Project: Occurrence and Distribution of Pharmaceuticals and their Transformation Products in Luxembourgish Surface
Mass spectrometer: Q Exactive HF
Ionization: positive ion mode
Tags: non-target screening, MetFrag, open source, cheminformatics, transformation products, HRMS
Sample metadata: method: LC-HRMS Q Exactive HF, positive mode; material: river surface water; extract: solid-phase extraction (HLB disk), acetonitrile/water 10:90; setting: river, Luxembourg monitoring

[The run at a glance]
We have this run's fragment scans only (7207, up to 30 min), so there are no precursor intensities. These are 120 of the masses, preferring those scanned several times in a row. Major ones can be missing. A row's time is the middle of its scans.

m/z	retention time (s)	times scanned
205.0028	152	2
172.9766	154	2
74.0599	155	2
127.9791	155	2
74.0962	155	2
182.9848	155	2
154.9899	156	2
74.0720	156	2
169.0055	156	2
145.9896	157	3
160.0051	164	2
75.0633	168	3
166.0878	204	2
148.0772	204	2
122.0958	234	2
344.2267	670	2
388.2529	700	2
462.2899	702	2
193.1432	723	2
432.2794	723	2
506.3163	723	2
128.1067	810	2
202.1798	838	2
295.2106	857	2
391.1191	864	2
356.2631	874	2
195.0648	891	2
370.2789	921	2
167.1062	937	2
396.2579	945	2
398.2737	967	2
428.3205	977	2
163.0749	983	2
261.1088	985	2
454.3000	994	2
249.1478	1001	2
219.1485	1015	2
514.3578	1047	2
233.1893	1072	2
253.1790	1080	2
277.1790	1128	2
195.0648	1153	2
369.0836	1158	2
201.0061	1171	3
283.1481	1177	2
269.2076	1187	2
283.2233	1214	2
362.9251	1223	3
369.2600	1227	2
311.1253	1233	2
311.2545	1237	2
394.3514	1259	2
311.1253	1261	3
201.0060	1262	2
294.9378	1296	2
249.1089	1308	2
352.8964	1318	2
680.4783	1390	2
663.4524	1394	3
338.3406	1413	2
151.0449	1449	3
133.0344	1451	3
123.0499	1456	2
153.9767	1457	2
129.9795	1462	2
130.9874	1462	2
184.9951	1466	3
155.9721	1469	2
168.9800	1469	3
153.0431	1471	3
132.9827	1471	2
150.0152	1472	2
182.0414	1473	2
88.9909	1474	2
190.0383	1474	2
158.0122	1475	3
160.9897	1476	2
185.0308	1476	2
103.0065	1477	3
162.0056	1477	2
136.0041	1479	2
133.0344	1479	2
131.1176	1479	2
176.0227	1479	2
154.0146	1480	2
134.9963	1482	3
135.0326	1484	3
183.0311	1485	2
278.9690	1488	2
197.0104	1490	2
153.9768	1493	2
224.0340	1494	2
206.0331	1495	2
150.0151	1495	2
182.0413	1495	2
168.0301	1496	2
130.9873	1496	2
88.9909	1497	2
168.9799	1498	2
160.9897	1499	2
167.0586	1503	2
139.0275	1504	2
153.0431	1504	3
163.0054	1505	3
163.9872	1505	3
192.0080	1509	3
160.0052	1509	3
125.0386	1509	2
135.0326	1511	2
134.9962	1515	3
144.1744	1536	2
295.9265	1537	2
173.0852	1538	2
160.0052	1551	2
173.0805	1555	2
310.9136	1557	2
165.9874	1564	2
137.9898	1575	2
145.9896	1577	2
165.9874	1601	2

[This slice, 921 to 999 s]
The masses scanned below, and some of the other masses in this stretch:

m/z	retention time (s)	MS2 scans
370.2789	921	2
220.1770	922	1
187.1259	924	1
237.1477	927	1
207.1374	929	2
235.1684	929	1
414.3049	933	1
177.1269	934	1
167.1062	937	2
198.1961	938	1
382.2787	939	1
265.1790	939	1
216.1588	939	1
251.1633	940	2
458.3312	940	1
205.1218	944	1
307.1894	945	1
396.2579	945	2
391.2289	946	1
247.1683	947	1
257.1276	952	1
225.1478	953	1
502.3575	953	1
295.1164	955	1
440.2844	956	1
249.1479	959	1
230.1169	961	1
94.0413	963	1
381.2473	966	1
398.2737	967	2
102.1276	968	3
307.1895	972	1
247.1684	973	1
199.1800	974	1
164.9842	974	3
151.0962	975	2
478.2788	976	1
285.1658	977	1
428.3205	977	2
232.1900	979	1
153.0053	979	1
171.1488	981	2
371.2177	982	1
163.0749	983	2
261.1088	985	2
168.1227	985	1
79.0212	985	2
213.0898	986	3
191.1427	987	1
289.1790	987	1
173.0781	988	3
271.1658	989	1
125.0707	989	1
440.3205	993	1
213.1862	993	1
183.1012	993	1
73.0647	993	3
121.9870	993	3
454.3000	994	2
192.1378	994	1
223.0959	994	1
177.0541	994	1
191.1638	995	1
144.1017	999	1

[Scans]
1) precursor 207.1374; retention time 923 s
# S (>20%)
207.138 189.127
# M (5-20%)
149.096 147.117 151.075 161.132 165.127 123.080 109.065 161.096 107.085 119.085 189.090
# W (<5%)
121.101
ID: The ion is C13H19O2+. (p = 1.00).
Assigned peaks:
- m/z 107.085 C8H11+
- m/z 109.065 C7H9O+
- m/z 119.085 C9H11+
- m/z 121.101 C9H13+
- m/z 123.080 C8H11O+
- m/z 147.117 C11H15+
- m/z 149.096 C10H13O+
- m/z 151.075 C9H11O2+
- m/z 161.096 C11H13O+
- m/z 161.132 C12H17+
- m/z 165.127 C11H17O+
- m/z 189.127 C13H17O+
- m/z 207.138 precursor

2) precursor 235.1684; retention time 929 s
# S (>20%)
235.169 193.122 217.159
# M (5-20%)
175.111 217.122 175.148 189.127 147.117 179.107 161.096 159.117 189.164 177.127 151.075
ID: Precursor ion composition C15H23O2+; no structure assigned.
Assigned peaks:
- m/z 147.117 C11H15+
- m/z 151.075 C9H11O2+
- m/z 159.117 C12H15+
- m/z 161.096 C11H13O+
- m/z 175.111 C12H15O+
- m/z 175.148 C13H19+
- m/z 177.127 C12H17O+
- m/z 179.107 C11H15O2+
- m/z 189.127 C13H17O+
- m/z 189.164 C14H21+
- m/z 193.122 C12H17O2+
- m/z 217.159 C15H21O+
- m/z 235.169 precursor

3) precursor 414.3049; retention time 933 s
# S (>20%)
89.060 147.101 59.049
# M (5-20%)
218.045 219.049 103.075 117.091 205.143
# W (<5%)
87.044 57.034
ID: Likely formula C19H40O8 ([M+NH4]+, ion C19H44NO8+). (p = 0.99).
Assigned peaks:
- m/z 59.049 C3H7O+
- m/z 87.044 C4H7O2+
- m/z 89.060 C4H9O2+
- m/z 103.075 C5H11O2+
- m/z 117.091 C6H13O2+
- m/z 147.101 C7H15O3+
- m/z 205.143 C10H21O4+
Structure candidates for C19H40O8 [M+NH4]+, most likely first:
- CC(CO)OCC(C)OCC(C)OCC(C)OCC(C)OCCOCCO (in silico) (9%)
- CC(O)COC(C)COC(C)COC(C)COC(C)COCCOCCO (in silico) (3%)
- not listed (88%)

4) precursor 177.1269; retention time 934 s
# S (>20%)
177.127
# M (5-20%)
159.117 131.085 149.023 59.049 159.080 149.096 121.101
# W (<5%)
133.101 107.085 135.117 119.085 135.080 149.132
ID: The ion is C12H17O+. (p = 1.00).
Assigned peaks:
- m/z 59.049 C3H7O+
- m/z 107.085 C8H11+
- m/z 119.085 C9H11+
- m/z 121.101 C9H13+
- m/z 131.085 C10H11+
- m/z 133.101 C10H13+
- m/z 135.080 C9H11O+
- m/z 135.117 C10H15+
- m/z 149.096 C10H13O+
- m/z 149.132 C11H17+
- m/z 159.117 C12H15+
- m/z 177.127 precursor

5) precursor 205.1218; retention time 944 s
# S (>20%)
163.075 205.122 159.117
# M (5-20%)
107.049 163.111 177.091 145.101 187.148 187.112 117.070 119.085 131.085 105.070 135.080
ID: The ion is C13H17O2+. (p = 1.00).
Assigned peaks:
- m/z 105.070 C8H9+
- m/z 107.049 C7H7O+
- m/z 117.070 C9H9+
- m/z 119.085 C9H11+
- m/z 131.085 C10H11+
- m/z 135.080 C9H11O+
- m/z 145.101 C11H13+
- m/z 159.117 C12H15+
- m/z 163.075 C10H11O2+
- m/z 163.111 C11H15O+
- m/z 177.091 C11H13O2+
- m/z 187.112 C13H15O+
- m/z 205.122 precursor

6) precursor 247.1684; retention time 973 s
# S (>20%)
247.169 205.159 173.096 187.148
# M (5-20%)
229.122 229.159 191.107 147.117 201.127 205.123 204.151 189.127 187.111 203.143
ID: The ion is C16H23O2+. (p = 0.99).
Assigned peaks:
- m/z 147.117 C11H15+
- m/z 173.096 C12H13O+
- m/z 187.111 C13H15O+
- m/z 187.148 C14H19+
- m/z 189.127 C13H17O+
- m/z 191.107 C12H15O2+
- m/z 201.127 C14H17O+
- m/z 203.143 C14H19O+
- m/z 204.151 C14H20O+•
- m/z 205.123 C13H17O2+
- m/z 205.159 C14H21O+
- m/z 229.159 C16H21O+
- m/z 247.169 precursor

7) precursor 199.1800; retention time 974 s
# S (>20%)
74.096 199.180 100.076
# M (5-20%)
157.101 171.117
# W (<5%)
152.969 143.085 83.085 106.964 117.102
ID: [M+H]+ of C11H22N2O; a weak lead is 3-cyclohexyl-1,1-diethylurea, CCN(CC)C(=O)NC1CCCCC1 or something close to it. (p = 0.50).
Assigned peaks:
- m/z 74.096 C4H12N+
- m/z 100.076 C5H10NO+
- m/z 199.180 precursor
Structure candidates for C11H22N2O [M+H]+, most likely first:
- 3-cyclohexyl-1,1-diethylurea, CCN(CC)C(=O)NC1CCCCC1 (27%)
- not listed (73%)

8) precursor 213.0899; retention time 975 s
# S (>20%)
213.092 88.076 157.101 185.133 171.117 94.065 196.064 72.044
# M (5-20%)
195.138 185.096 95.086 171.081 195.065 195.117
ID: Tentative composition C14H13O2+. A better scan would help confirm this.

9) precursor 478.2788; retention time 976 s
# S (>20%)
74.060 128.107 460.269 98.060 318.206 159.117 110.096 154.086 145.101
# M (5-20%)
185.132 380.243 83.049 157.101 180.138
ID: Likely formula C26H39NO7 ([M+H]+, ion C26H40NO7+). (p = 0.71).
Assigned peaks:
- m/z 74.060 C3H8NO+
- m/z 83.049 C5H7O+
- m/z 98.060 C5H8NO+
- m/z 110.096 C7H12N+
- m/z 128.107 C7H14NO+
- m/z 145.101 C11H13+
- m/z 154.086 C8H12NO2+
- m/z 157.101 C12H13+
- m/z 159.117 C12H15+
- m/z 180.138 C11H18NO+
- m/z 185.132 C14H17+
- m/z 318.206 C19H28NO3+
- m/z 380.243 C21H34NO5+
- m/z 460.269 C26H38NO6+

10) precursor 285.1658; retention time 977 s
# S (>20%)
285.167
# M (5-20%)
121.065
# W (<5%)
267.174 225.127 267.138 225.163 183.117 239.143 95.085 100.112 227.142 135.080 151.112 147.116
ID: Reads as calcium adduct ion (CaC13H29N2S+). (p = 0.51)

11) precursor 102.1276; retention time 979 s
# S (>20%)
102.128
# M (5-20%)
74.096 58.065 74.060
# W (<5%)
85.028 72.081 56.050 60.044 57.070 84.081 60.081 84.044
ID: Tentatively Triethylamine, CCN(CC)CC (C6H15N, [M+H]+). (p = 0.56). Likely class: Organonitrogen compounds.
Assigned peaks:
- m/z 57.070 C4H9+
- m/z 58.065 C3H8N+
- m/z 60.081 C3H10N+
- m/z 72.081 C4H10N+
- m/z 74.096 C4H12N+
- m/z 102.128 precursor
Structure candidates for C6H15N [M+H]+, most likely first:
- Triethylamine, CCN(CC)CC (56%)
- not listed (44%)

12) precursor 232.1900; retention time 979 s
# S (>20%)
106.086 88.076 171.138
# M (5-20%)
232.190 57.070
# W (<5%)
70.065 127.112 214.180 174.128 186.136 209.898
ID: [M+H]+ of C12H25NO3, probably N,N-bis(2-hydroxyethyl)octanamide, CCCCCCCC(=O)N(CCO)CCO. (p = 0.78).
Assigned peaks:
- m/z 57.070 C4H9+ (piece *CCCC)
- m/z 70.065 C4H8N+
- m/z 88.076 C4H10NO+
- m/z 106.086 C4H12NO2+ (piece *N(CCO)CCO)
- m/z 171.138 C10H19O2+
- m/z 232.190 precursor
Structure candidates for C12H25NO3 [M+H]+, most likely first:
- N,N-bis(2-hydroxyethyl)octanamide, CCCCCCCC(=O)N(CCO)CCO (78%)
- not listed (22%)

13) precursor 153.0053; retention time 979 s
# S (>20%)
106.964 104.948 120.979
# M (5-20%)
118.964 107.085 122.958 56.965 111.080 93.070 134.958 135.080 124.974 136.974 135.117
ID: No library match. No confident formula. Losses from the precursor: CH4O to 120.979, C2H6O to 106.964.

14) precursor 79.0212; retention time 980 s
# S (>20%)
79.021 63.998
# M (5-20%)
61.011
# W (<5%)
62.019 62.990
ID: Best structure, with high confidence: Dimethyl sulfoxide, C[S+](C)[O-] (C2H6OS, [M+H]+). (p = 0.90).
Assigned peaks:
- m/z 61.011 C2H5S+
- m/z 79.021 precursor
Structure candidates for C2H6OS [M+H]+, most likely first:
- Dimethyl sulfoxide, C[S+](C)[O-] (90%)
- not listed (10%)

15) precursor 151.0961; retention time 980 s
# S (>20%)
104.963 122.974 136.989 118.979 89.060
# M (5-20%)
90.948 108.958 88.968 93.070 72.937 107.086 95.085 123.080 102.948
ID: Likely formula C6H14O4 ([M+H]+, ion C6H15O4+). Much of the strong signal is not assigned to this ion.

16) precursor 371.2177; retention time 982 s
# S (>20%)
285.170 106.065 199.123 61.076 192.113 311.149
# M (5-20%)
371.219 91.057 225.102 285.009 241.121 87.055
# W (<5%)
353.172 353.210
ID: Tentatively CN(C)NC(=O)Nc1ccc(Cc2ccc(NC(=O)NN(C)C)cc2)cc1 (C19H26N6O2, [M+H]+). (p = 0.54).
Assigned peaks:
- m/z 61.076 C2H9N2+
- m/z 87.055 C3H7N2O+
- m/z 106.065 C7H8N+
- m/z 192.113 C10H14N3O+
- m/z 199.123 C13H15N2+
- m/z 225.102 C14H13N2O+
- m/z 285.170 C16H21N4O+
- m/z 311.149 C17H19N4O2+
- m/z 371.219 precursor
Structure candidates for C19H26N6O2 [M+H]+, most likely first:
- CN(C)NC(=O)Nc1ccc(Cc2ccc(NC(=O)NN(C)C)cc2)cc1 (54%)
- CN(C)NC(=O)Nc1ccccc1Cc1ccccc1NC(=O)NN(C)C (5%)
- not listed (41%)

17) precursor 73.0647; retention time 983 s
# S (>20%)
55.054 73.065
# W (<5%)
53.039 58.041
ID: Likely formula C4H8O ([M+H]+, ion C4H9O+). (p = 0.95). Likely class: Organooxygen compounds.
Assigned peaks:
- m/z 55.054 C4H7+
- m/z 73.065 precursor
Structure candidates for C4H8O [M+H]+, most likely first:
- Butanone, CCC(C)=O (47%)
- 2-methylpropanal, CC(C)C=O (11%)
- not listed (42%)

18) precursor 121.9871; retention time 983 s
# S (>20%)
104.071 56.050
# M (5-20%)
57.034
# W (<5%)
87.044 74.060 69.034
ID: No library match. No confident formula.

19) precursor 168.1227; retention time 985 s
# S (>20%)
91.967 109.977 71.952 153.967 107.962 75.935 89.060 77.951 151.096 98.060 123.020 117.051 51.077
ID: Likely inorganic or metal-containing ion. A better scan would help confirm this. (p = 0.78)

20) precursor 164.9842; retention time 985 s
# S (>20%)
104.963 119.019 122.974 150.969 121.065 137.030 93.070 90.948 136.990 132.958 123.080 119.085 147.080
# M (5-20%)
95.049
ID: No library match. No confident formula. Losses from the precursor: CO to 136.990, CH4O to 132.958, C2H2O to 122.974, C2H4O2 to 104.963.

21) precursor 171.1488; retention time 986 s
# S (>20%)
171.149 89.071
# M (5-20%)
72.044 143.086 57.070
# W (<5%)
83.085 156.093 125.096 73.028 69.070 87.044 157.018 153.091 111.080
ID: [M+H]+ of C9H18N2O; a weak lead is 3-Cyclohexyl-1,1-dimethylurea, CN(C)C(=O)NC1CCCCC1 or something close to it. (p = 0.51).
Assigned peaks:
- m/z 57.070 C4H9+
- m/z 69.070 C5H9+
- m/z 72.044 C3H6NO+
- m/z 83.085 C6H11+
- m/z 89.071 C3H9N2O+
- m/z 111.080 C7H11O+
- m/z 125.096 C8H13O+
- m/z 171.149 precursor
Structure candidates for C9H18N2O [M+H]+, most likely first:
- 3-Cyclohexyl-1,1-dimethylurea, CN(C)C(=O)NC1CCCCC1 (32%)
- not listed (68%)

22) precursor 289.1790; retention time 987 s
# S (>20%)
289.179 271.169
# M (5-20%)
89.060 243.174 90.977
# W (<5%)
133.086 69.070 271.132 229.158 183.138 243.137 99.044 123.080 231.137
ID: Likely formula C18H24O3 ([M+H]+, ion C18H25O3+). (p = 0.84).
Assigned peaks:
- m/z 69.070 C5H9+
- m/z 99.044 C5H7O2+
- m/z 123.080 C8H11O+
- m/z 183.138 C11H19O2+
- m/z 229.158 C16H21O+
- m/z 231.137 C15H19O2+
- m/z 243.137 C16H19O2+
- m/z 243.174 C17H23O+
- m/z 271.169 C18H23O2+
- m/z 289.179 precursor
Structure candidates for C18H24O3 [M+H]+, most likely first:
- CC(C=CC1(O)C(C)=C(C2CC2)C(=O)CC1(C)C)=CC=O (7%)
- CCC=CCC1C(=O)C=CC1C=C=CCCCCC(=O)O (5%)
- CC(=O)C=CC=C(C)C=CC1=C(C)C(=O)C(O)CC1(C)C (4%)
- not listed (84%)

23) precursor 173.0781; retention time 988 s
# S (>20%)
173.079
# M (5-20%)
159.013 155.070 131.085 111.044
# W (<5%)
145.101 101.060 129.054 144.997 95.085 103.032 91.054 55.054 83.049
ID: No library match. No confident formula.

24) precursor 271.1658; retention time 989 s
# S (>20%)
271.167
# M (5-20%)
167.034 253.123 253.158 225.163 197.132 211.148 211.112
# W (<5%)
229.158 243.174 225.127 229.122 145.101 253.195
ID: The ion is C16H24NaO2+. This ion alone may not settle the call. (p = 0.95).
Assigned peaks:
- m/z 145.101 C11H13+
- m/z 197.132 C15H17+
- m/z 211.148 C16H19+
- m/z 229.158 C16H21O+
- m/z 253.158 C16H22NaO+
- m/z 271.167 precursor

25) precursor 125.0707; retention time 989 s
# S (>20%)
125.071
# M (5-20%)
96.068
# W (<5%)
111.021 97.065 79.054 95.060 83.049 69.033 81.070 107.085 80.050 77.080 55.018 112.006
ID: Likely formula C6H8N2O ([M+H]+, ion C6H9N2O+). (p = 0.82).
Assigned peaks:
- m/z 55.018 C3H3O+
- m/z 69.033 C4H5O+
- m/z 80.050 C5H6N+
- m/z 83.049 C5H7O+
- m/z 95.060 C5H7N2+
- m/z 125.071 precursor
Structure candidates for C6H8N2O [M+H]+, most likely first:
- Cn1cnc(CC=O)c1 (23%)
- 2-(3-methylimidazol-4-yl)acetaldehyde, Cn1cncc1CC=O (7%)
- not listed (70%)

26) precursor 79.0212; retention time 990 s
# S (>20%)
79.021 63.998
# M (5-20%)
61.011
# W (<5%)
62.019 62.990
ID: Best structure, with high confidence: Dimethyl sulfoxide, C[S+](C)[O-] (C2H6OS, [M+H]+). (p = 0.90).
Assigned peaks:
- m/z 61.011 C2H5S+
- m/z 62.990 CH3OS+
- m/z 79.021 precursor
Structure candidates for C2H6OS [M+H]+, most likely first:
- Dimethyl sulfoxide, C[S+](C)[O-] (90%)
- not listed (10%)

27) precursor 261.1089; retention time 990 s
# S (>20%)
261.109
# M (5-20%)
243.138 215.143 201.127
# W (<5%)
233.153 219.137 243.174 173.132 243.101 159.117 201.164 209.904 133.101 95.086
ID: Tentative composition C13H18NaO4+. A better scan would help confirm this.

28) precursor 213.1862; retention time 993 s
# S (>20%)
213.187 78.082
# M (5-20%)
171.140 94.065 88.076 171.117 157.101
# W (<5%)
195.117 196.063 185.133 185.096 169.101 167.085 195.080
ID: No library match. No confident formula. Losses from the precursor: C3H6 to 171.140.

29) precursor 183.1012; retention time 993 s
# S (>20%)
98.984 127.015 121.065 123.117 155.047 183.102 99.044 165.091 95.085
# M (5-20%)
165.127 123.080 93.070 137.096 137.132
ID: Likely formula C10H14O3 ([M+H]+, ion C10H15O3+). (p = 0.81).
Assigned peaks:
- m/z 93.070 C7H9+
- m/z 95.085 C7H11+
- m/z 99.044 C5H7O2+
- m/z 121.065 C8H9O+
- m/z 123.080 C8H11O+
- m/z 137.096 C9H13O+
- m/z 165.091 C10H13O2+
- m/z 183.102 precursor

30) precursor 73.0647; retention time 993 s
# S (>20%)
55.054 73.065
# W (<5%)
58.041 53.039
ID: Likely formula C4H8O ([M+H]+, ion C4H9O+). (p = 0.95). Likely class: Organooxygen compounds.
Assigned peaks:
- m/z 55.054 C4H7+
- m/z 73.065 precursor
Structure candidates for C4H8O [M+H]+, most likely first:
- Butanone, CCC(C)=O (47%)
- 2-methylpropanal, CC(C)C=O (11%)
- not listed (42%)

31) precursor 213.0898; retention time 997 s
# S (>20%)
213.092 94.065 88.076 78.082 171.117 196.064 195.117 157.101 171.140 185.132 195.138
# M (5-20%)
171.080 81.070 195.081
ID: The ion is C12H14NaO2+. This ion alone may not settle the call.

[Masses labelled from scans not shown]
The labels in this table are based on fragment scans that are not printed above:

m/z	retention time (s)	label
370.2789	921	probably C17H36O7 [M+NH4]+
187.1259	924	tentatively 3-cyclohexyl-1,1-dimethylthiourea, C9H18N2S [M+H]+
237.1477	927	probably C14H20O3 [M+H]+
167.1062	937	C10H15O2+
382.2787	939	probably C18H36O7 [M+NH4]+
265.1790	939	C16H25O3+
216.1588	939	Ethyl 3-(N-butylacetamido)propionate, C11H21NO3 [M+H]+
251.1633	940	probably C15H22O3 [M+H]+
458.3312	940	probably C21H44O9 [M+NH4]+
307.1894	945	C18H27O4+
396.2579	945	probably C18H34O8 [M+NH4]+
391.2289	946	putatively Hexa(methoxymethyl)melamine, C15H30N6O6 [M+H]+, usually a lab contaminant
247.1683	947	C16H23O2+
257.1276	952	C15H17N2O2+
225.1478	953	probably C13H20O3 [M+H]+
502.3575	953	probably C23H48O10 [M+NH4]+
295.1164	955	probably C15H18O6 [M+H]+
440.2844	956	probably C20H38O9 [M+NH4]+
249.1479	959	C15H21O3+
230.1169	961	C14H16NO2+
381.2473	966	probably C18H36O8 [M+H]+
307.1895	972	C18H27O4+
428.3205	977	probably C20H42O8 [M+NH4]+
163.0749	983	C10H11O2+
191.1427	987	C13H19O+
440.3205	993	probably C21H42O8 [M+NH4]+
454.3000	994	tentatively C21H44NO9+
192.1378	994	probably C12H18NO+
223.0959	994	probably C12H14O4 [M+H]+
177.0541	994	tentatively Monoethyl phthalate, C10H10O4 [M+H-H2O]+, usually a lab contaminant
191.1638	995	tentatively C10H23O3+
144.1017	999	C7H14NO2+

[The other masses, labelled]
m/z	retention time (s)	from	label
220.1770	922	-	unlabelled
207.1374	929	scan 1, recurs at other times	C13H19O2+ (perhaps background, or a peak's tail)
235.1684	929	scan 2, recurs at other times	C15H23O2+ (perhaps background, or a peak's tail)
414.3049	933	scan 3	probably C19H40O8 [M+NH4]+
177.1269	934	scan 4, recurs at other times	C12H17O+ (perhaps background, or a peak's tail)
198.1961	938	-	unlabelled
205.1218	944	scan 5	C13H17O2+
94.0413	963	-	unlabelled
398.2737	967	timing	probably [M+NH4]+ of the molecule that gives 381.2473 (C18H36O8)
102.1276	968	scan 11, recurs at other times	tentatively Triethylamine, C6H15N [M+H]+, usually a lab contaminant (perhaps background, or a peak's tail)
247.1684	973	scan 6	C16H23O2+
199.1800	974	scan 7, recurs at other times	tentatively 3-cyclohexyl-1,1-diethylurea or an isomer, C11H22N2O [M+H]+ (perhaps background, or a peak's tail)
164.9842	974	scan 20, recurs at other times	unlabelled (perhaps background, or a peak's tail)
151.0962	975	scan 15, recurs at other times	probably C6H14O4 [M+H]+ (the spectrum may be mixed) (perhaps background, or a peak's tail)
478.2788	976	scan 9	probably C26H39NO7 [M+H]+
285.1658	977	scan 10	probably a calcium adduct ion
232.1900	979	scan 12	likely N,N-bis(2-hydroxyethyl)octanamide, C12H25NO3 [M+H]+, usually a lab contaminant
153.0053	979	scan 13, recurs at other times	unlabelled (perhaps background, or a peak's tail)
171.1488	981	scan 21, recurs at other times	tentatively 3-Cyclohexyl-1,1-dimethylurea or an isomer, C9H18N2O [M+H]+ (perhaps background, or a peak's tail)
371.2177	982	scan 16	tentatively CN(C)NC(=O)Nc1ccc(Cc2ccc(NC(=O)NN(C)C)cc2)cc1, C19H26N6O2 [M+H]+
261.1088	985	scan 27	tentatively C13H18NaO4+
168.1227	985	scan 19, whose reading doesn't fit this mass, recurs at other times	unlabelled (perhaps background, or a peak's tail)
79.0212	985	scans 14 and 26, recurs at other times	Dimethyl sulfoxide, C2H6OS [M+H]+, usually a lab contaminant (perhaps background, or a peak's tail)
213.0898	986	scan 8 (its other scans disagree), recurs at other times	tentatively C14H13O2+ (perhaps background, or a peak's tail)
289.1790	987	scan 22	probably C18H24O3 [M+H]+
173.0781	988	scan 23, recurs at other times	unlabelled (perhaps background, or a peak's tail)
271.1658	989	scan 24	probably C16H24NaO2+
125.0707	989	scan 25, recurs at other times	probably C6H8N2O [M+H]+ (perhaps background, or a peak's tail)
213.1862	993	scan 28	unlabelled
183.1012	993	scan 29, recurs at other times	probably C10H14O3 [M+H]+ (perhaps background, or a peak's tail)
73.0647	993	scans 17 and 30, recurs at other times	probably C4H8O [M+H]+ (perhaps background, or a peak's tail)
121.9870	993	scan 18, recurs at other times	unlabelled (perhaps background, or a peak's tail)

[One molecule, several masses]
- At 966 s, 2 masses probably come from one molecule, C18H36O8: 381.2473 [M+H]+ and 398.2737 [M+NH4]+.